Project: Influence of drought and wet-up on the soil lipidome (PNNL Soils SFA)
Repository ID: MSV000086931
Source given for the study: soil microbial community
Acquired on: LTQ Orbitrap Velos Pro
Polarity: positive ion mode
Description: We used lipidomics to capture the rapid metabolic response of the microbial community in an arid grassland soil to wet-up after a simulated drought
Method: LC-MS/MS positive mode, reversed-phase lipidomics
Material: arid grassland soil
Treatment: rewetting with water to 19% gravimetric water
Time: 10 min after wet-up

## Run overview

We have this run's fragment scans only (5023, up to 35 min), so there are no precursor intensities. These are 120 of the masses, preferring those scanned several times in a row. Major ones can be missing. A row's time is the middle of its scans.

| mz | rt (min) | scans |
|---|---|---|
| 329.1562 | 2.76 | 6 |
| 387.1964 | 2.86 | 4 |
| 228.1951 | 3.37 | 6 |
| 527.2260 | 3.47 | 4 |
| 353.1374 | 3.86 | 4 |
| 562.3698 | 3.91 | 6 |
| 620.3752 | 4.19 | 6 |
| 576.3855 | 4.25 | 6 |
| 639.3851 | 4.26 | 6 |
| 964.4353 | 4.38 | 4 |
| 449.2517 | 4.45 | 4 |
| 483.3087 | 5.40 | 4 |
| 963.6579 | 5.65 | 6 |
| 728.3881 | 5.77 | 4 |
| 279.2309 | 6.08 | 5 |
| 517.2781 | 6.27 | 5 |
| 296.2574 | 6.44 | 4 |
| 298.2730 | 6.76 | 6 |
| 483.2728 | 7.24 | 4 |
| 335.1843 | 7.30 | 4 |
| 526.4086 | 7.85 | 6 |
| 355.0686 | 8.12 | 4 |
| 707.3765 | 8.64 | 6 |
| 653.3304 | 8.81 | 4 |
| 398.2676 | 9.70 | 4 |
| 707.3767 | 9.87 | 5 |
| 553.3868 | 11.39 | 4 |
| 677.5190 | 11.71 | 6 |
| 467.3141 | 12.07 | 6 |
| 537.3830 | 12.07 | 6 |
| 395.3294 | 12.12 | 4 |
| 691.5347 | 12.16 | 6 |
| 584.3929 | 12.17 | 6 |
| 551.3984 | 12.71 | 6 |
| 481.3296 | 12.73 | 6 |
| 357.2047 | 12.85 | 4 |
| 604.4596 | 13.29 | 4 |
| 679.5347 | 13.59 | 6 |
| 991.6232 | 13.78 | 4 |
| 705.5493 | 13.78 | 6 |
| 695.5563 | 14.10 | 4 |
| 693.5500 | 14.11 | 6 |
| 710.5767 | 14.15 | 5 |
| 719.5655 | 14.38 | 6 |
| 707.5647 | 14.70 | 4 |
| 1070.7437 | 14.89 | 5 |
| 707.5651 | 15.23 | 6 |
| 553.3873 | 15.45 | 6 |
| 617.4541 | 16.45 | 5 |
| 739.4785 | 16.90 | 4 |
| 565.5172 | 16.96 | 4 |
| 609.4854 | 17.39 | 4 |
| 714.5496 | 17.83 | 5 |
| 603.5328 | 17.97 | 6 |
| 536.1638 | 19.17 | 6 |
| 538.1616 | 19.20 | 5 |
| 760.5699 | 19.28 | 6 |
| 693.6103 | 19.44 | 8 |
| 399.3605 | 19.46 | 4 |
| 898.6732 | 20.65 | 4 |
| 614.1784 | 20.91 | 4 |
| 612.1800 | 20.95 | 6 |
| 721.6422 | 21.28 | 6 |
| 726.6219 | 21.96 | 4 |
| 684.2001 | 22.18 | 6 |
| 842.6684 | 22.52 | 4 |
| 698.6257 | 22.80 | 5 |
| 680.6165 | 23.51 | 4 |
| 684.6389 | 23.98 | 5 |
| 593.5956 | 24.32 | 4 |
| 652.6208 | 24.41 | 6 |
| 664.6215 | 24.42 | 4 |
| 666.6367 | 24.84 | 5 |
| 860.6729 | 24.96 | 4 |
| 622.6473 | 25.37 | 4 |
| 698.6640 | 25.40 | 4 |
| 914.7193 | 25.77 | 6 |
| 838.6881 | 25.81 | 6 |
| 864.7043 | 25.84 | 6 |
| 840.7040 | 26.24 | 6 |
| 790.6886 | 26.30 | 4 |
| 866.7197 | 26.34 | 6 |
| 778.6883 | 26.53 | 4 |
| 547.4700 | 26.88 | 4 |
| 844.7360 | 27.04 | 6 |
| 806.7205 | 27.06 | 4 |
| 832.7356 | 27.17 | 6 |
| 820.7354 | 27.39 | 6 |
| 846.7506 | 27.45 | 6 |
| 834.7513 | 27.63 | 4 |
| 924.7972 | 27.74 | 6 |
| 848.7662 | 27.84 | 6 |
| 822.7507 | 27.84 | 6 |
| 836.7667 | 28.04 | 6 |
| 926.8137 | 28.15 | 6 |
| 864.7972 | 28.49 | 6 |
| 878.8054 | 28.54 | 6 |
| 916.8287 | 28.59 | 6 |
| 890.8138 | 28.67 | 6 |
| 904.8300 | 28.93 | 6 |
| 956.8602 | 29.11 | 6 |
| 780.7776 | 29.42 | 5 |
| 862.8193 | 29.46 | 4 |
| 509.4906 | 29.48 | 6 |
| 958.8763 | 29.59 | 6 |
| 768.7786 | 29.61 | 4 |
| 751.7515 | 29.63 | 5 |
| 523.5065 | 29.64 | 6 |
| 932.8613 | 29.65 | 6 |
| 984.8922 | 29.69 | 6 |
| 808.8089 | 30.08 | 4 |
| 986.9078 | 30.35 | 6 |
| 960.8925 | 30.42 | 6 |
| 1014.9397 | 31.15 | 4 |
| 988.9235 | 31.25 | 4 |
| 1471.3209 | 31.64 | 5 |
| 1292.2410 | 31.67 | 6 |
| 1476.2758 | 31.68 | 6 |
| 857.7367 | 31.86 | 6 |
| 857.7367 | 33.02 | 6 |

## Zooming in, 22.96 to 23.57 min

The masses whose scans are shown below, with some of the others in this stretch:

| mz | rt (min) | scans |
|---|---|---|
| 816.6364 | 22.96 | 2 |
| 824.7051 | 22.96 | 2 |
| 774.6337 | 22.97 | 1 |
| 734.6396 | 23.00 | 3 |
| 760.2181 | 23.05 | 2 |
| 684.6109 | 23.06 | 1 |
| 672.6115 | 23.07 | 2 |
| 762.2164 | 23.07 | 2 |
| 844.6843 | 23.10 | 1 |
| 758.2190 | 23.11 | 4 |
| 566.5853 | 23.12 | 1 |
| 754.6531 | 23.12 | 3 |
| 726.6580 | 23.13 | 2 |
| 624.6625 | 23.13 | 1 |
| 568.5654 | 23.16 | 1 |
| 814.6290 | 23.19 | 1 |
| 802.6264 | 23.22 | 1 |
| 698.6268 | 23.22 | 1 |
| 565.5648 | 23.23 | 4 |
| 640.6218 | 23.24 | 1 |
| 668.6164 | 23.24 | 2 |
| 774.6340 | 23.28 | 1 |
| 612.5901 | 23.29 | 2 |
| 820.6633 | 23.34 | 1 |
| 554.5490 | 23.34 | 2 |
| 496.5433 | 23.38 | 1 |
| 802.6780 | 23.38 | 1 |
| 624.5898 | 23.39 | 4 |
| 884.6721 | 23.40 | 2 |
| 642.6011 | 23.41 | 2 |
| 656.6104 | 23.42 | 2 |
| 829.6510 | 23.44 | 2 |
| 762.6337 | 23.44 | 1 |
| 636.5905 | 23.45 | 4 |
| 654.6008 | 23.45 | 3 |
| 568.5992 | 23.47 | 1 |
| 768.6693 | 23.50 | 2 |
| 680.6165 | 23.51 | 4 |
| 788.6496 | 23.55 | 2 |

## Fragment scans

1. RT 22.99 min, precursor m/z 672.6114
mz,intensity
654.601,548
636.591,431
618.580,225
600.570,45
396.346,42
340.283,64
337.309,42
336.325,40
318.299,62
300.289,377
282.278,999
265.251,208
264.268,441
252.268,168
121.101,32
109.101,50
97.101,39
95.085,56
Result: Tentatively the lipid Cer 40:0;O5 (C40H81NO6, [M+H]+). (p = 0.68).
Peak formulas, by exact mass: 95.085 C7H11+; 109.101 C8H13+; 252.268 C17H34N+; 264.268 C18H34N+; 265.251 C18H33O+; 282.278 C18H36NO+; 300.289 C18H38NO2+; 318.299 C18H40NO3+; 337.309 C22H41O2+; 340.283 C20H38NO3+; 600.570 C40H74NO2+; 618.580 C40H76NO3+; 636.591 C40H78NO4+; 654.601 C40H80NO5+

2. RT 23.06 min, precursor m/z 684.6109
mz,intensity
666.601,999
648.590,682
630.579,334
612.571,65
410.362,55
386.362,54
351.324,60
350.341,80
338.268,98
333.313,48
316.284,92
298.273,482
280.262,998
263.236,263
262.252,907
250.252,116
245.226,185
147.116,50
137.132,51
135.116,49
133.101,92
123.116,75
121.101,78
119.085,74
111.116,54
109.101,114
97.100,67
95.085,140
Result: Tentatively the lipid Cer 41:1;O5 (C41H81NO6, [M+H]+). (p = 0.86).
Peak formulas, by exact mass: 95.085 C7H11+; 97.100 C7H13+; 109.101 C8H13+; 111.116 C8H15+; 119.085 C9H11+; 121.101 C9H13+; 123.116 C9H15+; 133.101 C10H13+; 135.116 C10H15+; 137.132 C10H17+; 147.116 C11H15+; 245.226 C18H29+; 250.252 C17H32N+; 262.252 C18H32N+; 263.236 C18H31O+; 280.262 C18H34NO+; 298.273 C18H36NO2+; 316.284 C18H38NO3+; 333.313 C23H41O+; 338.268 C20H36NO3+; 350.341 C23H44NO+; 351.324 C23H43O2+; 386.362 C23H48NO3+; 410.362 C25H48NO3+; 612.571 C41H74NO2+; 630.579 C41H76NO3+; 648.590 C41H78NO4+; 666.601 C41H80NO5+

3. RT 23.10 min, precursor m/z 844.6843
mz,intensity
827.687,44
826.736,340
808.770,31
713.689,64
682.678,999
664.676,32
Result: Ion formula probably C48H94NO10+. A better scan would help confirm this. (p = 0.82)

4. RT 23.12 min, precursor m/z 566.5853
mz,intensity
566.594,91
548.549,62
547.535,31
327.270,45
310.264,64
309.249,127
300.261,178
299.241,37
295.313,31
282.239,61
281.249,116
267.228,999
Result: Ion formula probably C37H76NO2+. A better scan would help confirm this. Much of the strong signal is not assigned to this ion.

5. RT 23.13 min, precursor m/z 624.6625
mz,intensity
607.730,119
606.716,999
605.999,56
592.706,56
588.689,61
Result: Reads as inorganic or metal-containing ion. A better scan would help confirm this. (p = 0.78)

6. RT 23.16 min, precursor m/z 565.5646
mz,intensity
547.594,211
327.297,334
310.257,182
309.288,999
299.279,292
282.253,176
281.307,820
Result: Tentatively N-[2-(hexadecanoylamino)ethyl]octadecanamide, CCCCCCCCCCCCCCCCCC(=O)NCCNC(=O)CCCCCCCCCCCCCCC or a related isomer (C36H72N2O2, [M+H]+). A better scan would help confirm this. (p = 0.69).
Peak formulas, by exact mass: 309.288 C19H37N2O+

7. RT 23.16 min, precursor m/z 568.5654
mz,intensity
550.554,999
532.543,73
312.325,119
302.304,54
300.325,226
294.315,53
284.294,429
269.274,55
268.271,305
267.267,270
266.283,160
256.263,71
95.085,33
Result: Likely the lipid Cer 36:0;O2 (C36H73NO3, [M+H]+). (p = 0.89).
Peak formulas, by exact mass: 256.263 C16H34NO+; 266.283 C18H36N+; 267.267 C18H35O+; 284.294 C18H38NO+; 294.315 C20H40N+; 300.325 C19H42NO+; 302.304 C18H40NO2+; 312.325 C20H42NO+; 532.543 C36H70NO+; 550.554 C36H72NO2+

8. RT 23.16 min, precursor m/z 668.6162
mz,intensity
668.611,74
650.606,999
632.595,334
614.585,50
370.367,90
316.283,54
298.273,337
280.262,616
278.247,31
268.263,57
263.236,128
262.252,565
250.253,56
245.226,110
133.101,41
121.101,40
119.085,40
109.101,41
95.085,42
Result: Likely formula C41H81NO5 ([M+H]+, ion C41H82NO5+). (p = 1.00).
Peak formulas, by exact mass: 95.085 C7H11+; 109.101 C8H13+; 119.085 C9H11+; 133.101 C10H13+; 245.226 C18H29+; 250.253 C17H32N+; 262.252 C18H32N+; 263.236 C18H31O+; 268.263 C17H34NO+; 280.262 C18H34NO+; 298.273 C18H36NO2+; 316.283 C18H38NO3+; 370.367 C23H48NO2+; 614.585 C41H76NO2+; 632.595 C41H78NO3+; 650.606 C41H80NO4+; 668.611 precursor

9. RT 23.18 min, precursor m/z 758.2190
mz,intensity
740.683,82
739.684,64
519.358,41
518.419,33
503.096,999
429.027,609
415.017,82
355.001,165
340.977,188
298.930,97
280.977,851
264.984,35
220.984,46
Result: Reads as siloxane background ion. A better scan would help confirm this. (p = 0.93)

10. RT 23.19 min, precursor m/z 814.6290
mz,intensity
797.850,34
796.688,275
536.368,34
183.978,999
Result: Ion formula probably C46H89NO8P+. A better scan would help confirm this.

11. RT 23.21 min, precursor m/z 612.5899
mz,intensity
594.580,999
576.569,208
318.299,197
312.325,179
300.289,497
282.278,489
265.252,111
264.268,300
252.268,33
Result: Likely formula C38H77NO4 ([M+H]+, ion C38H78NO4+). (p = 1.00). Likely class: Sphingolipids.
Peak formulas, by exact mass: 264.268 C18H34N+; 265.252 C18H33O+; 282.278 C18H36NO+; 300.289 C18H38NO2+; 312.325 C20H42NO+; 318.299 C18H40NO3+; 576.569 C38H74NO2+; 594.580 C38H76NO3+

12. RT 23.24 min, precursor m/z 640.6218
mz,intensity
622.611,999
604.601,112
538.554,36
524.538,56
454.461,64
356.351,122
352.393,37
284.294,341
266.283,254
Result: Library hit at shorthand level: Cer 40:0;O3 | C40H81NO4 | [M+H]+. Sum composition; the individual chains are not resolved.
Peak formulas, by exact mass: 266.283 C18H36N+; 284.294 C18H38NO+; 356.351 C22H46NO2+; 604.601 C40H78NO2+; 622.611 C40H80NO3+

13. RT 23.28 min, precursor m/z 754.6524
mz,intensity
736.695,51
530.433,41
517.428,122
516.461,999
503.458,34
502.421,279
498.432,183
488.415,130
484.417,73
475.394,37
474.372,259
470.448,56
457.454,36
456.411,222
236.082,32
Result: Likely formula C45H87NO7 ([M+H]+, ion C45H88NO7+). (p = 0.93). Likely class: Glycerolipids. A better scan would help confirm this.
Peak formulas, by exact mass: 516.461 C30H62NO5+

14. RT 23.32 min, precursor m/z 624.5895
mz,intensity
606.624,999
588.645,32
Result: Ion formula C39H78NO4+; adduct and structure open. A better scan would help confirm this. Much of the strong signal is not assigned to this ion.

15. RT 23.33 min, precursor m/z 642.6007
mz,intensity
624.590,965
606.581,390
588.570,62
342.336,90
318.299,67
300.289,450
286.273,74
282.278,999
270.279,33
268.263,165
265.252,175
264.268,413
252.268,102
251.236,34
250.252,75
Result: [M+H]+ of Cer 39:0;O4, C39H79NO5. (p = 0.92).
Peak formulas, by exact mass: 250.252 C17H32N+; 252.268 C17H34N+; 264.268 C18H34N+; 265.252 C18H33O+; 268.263 C17H34NO+; 282.278 C18H36NO+; 286.273 C17H36NO2+; 300.289 C18H38NO2+; 318.299 C18H40NO3+; 342.336 C21H44NO2+; 588.570 C39H74NO2+; 606.581 C39H76NO3+; 624.590 C39H78NO4+

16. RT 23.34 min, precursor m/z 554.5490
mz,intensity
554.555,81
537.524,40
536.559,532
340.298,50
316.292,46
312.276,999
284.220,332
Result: Ion formula C35H72NO3+; adduct and structure open. A better scan would help confirm this. Much of the strong signal is not assigned to this ion.

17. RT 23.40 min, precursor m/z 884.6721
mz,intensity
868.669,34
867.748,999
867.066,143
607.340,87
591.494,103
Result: Ion formula C57H90NO6+; adduct and structure open. A better scan would help confirm this. Much of the strong signal is not assigned to this ion.

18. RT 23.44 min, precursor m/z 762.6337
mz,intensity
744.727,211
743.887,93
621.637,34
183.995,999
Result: Ion formula probably C43H89NO7P+. A better scan would help confirm this.

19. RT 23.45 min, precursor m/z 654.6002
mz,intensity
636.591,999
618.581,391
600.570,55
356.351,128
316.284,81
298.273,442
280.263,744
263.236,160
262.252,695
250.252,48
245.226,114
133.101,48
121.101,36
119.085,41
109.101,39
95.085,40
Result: Likely formula C40H79NO5 ([M+H]+, ion C40H80NO5+). (p = 0.97). Likely class: Sphingolipids.
Peak formulas, by exact mass: 95.085 C7H11+; 119.085 C9H11+; 133.101 C10H13+; 245.226 C18H29+; 250.252 C17H32N+; 262.252 C18H32N+; 263.236 C18H31O+; 280.263 C18H34NO+; 298.273 C18H36NO2+; 316.284 C18H38NO3+; 356.351 C22H46NO2+; 600.570 C40H74NO2+; 618.581 C40H76NO3+; 636.591 C40H78NO4+

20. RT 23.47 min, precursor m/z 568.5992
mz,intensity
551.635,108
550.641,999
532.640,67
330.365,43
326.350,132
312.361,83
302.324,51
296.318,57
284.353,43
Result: Reads as inorganic or metal-containing ion. A better scan would help confirm this. (p = 0.72)

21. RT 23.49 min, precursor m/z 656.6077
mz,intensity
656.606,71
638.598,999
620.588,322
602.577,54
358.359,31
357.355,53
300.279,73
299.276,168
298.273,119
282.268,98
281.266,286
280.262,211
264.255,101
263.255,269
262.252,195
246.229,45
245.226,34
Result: Ion formula probably C40H80NO5+. What was isolated is the M+2 isotope of that ion.

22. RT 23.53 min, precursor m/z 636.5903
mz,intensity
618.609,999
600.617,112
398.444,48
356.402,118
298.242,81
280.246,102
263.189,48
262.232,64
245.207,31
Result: Elutes with scan 19, and the two masses fit one molecule, C40H79NO5, as [M+H]+ there and [M+H-H2O]+ here. That would make the ion C40H78NO4+.

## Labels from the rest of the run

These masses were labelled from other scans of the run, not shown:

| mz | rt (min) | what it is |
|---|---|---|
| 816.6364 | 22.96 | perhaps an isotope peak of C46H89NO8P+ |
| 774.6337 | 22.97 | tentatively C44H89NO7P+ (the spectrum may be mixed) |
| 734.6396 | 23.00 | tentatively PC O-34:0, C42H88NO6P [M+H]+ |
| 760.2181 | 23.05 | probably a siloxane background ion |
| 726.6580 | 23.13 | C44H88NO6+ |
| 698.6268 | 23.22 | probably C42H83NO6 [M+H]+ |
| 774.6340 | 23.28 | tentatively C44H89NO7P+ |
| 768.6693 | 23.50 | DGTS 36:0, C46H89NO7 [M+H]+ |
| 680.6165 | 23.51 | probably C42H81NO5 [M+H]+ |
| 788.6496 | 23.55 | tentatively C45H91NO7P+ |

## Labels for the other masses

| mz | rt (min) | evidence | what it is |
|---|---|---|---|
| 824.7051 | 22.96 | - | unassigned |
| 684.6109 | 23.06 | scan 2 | tentatively Cer 41:1;O5, C41H81NO6 [M+H]+ |
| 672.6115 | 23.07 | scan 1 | tentatively Cer 40:0;O5, C40H81NO6 [M+H]+ |
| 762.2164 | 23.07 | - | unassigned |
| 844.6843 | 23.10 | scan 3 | tentatively C48H94NO10+ |
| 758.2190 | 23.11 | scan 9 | probably a siloxane background ion |
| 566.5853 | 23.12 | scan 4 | tentatively C37H76NO2+ (the spectrum may be mixed) |
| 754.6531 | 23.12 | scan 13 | probably C45H87NO7 [M+H]+ |
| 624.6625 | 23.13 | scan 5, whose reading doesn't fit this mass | unassigned |
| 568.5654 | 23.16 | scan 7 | likely Cer 36:0;O2, C36H73NO3 [M+H]+ |
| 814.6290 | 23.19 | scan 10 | tentatively C46H89NO8P+ |
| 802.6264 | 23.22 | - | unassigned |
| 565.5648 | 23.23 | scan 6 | tentatively N-[2-(hexadecanoylamino)ethyl]octadecanamide or an isomer, C36H72N2O2 [M+H]+, usually a lab contaminant |
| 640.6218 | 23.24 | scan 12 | putatively Cer 40:0;O3, C40H81NO4 [M+H]+ |
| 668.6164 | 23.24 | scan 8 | probably C41H81NO5 [M+H]+ |
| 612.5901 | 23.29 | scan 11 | probably C38H77NO4 [M+H]+ |
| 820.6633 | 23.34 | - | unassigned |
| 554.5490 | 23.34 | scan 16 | probably C35H72NO3+ (the spectrum may be mixed) |
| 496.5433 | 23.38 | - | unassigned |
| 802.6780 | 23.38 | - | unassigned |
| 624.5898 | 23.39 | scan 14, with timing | probably [M+H-H2O]+ of the molecule that gives 642.6011 (Cer 39:0;O4) |
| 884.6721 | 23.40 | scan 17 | probably C57H90NO6+ (the spectrum may be mixed) |
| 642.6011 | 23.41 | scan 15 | Cer 39:0;O4, C39H79NO5 [M+H]+ |
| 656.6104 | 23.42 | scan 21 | perhaps an isotope peak of C40H80NO5+ |
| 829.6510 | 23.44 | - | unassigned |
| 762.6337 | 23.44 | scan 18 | tentatively C43H89NO7P+ |
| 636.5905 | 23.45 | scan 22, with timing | probably [M+H-H2O]+ of the molecule that gives 654.6008 (C40H79NO5) |
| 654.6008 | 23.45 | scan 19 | probably C40H79NO5 [M+H]+ |
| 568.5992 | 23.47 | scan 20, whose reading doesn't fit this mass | unassigned |

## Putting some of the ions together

- At 23.41 min, 2 masses probably come from one molecule, Cer 39:0;O4 (C39H79NO5): 642.6011 [M+H]+ and 624.5898 [M+H-H2O]+.
- At 23.45 min, 2 masses probably come from one molecule, C40H79NO5: 654.6008 [M+H]+ and 636.5905 [M+H-H2O]+.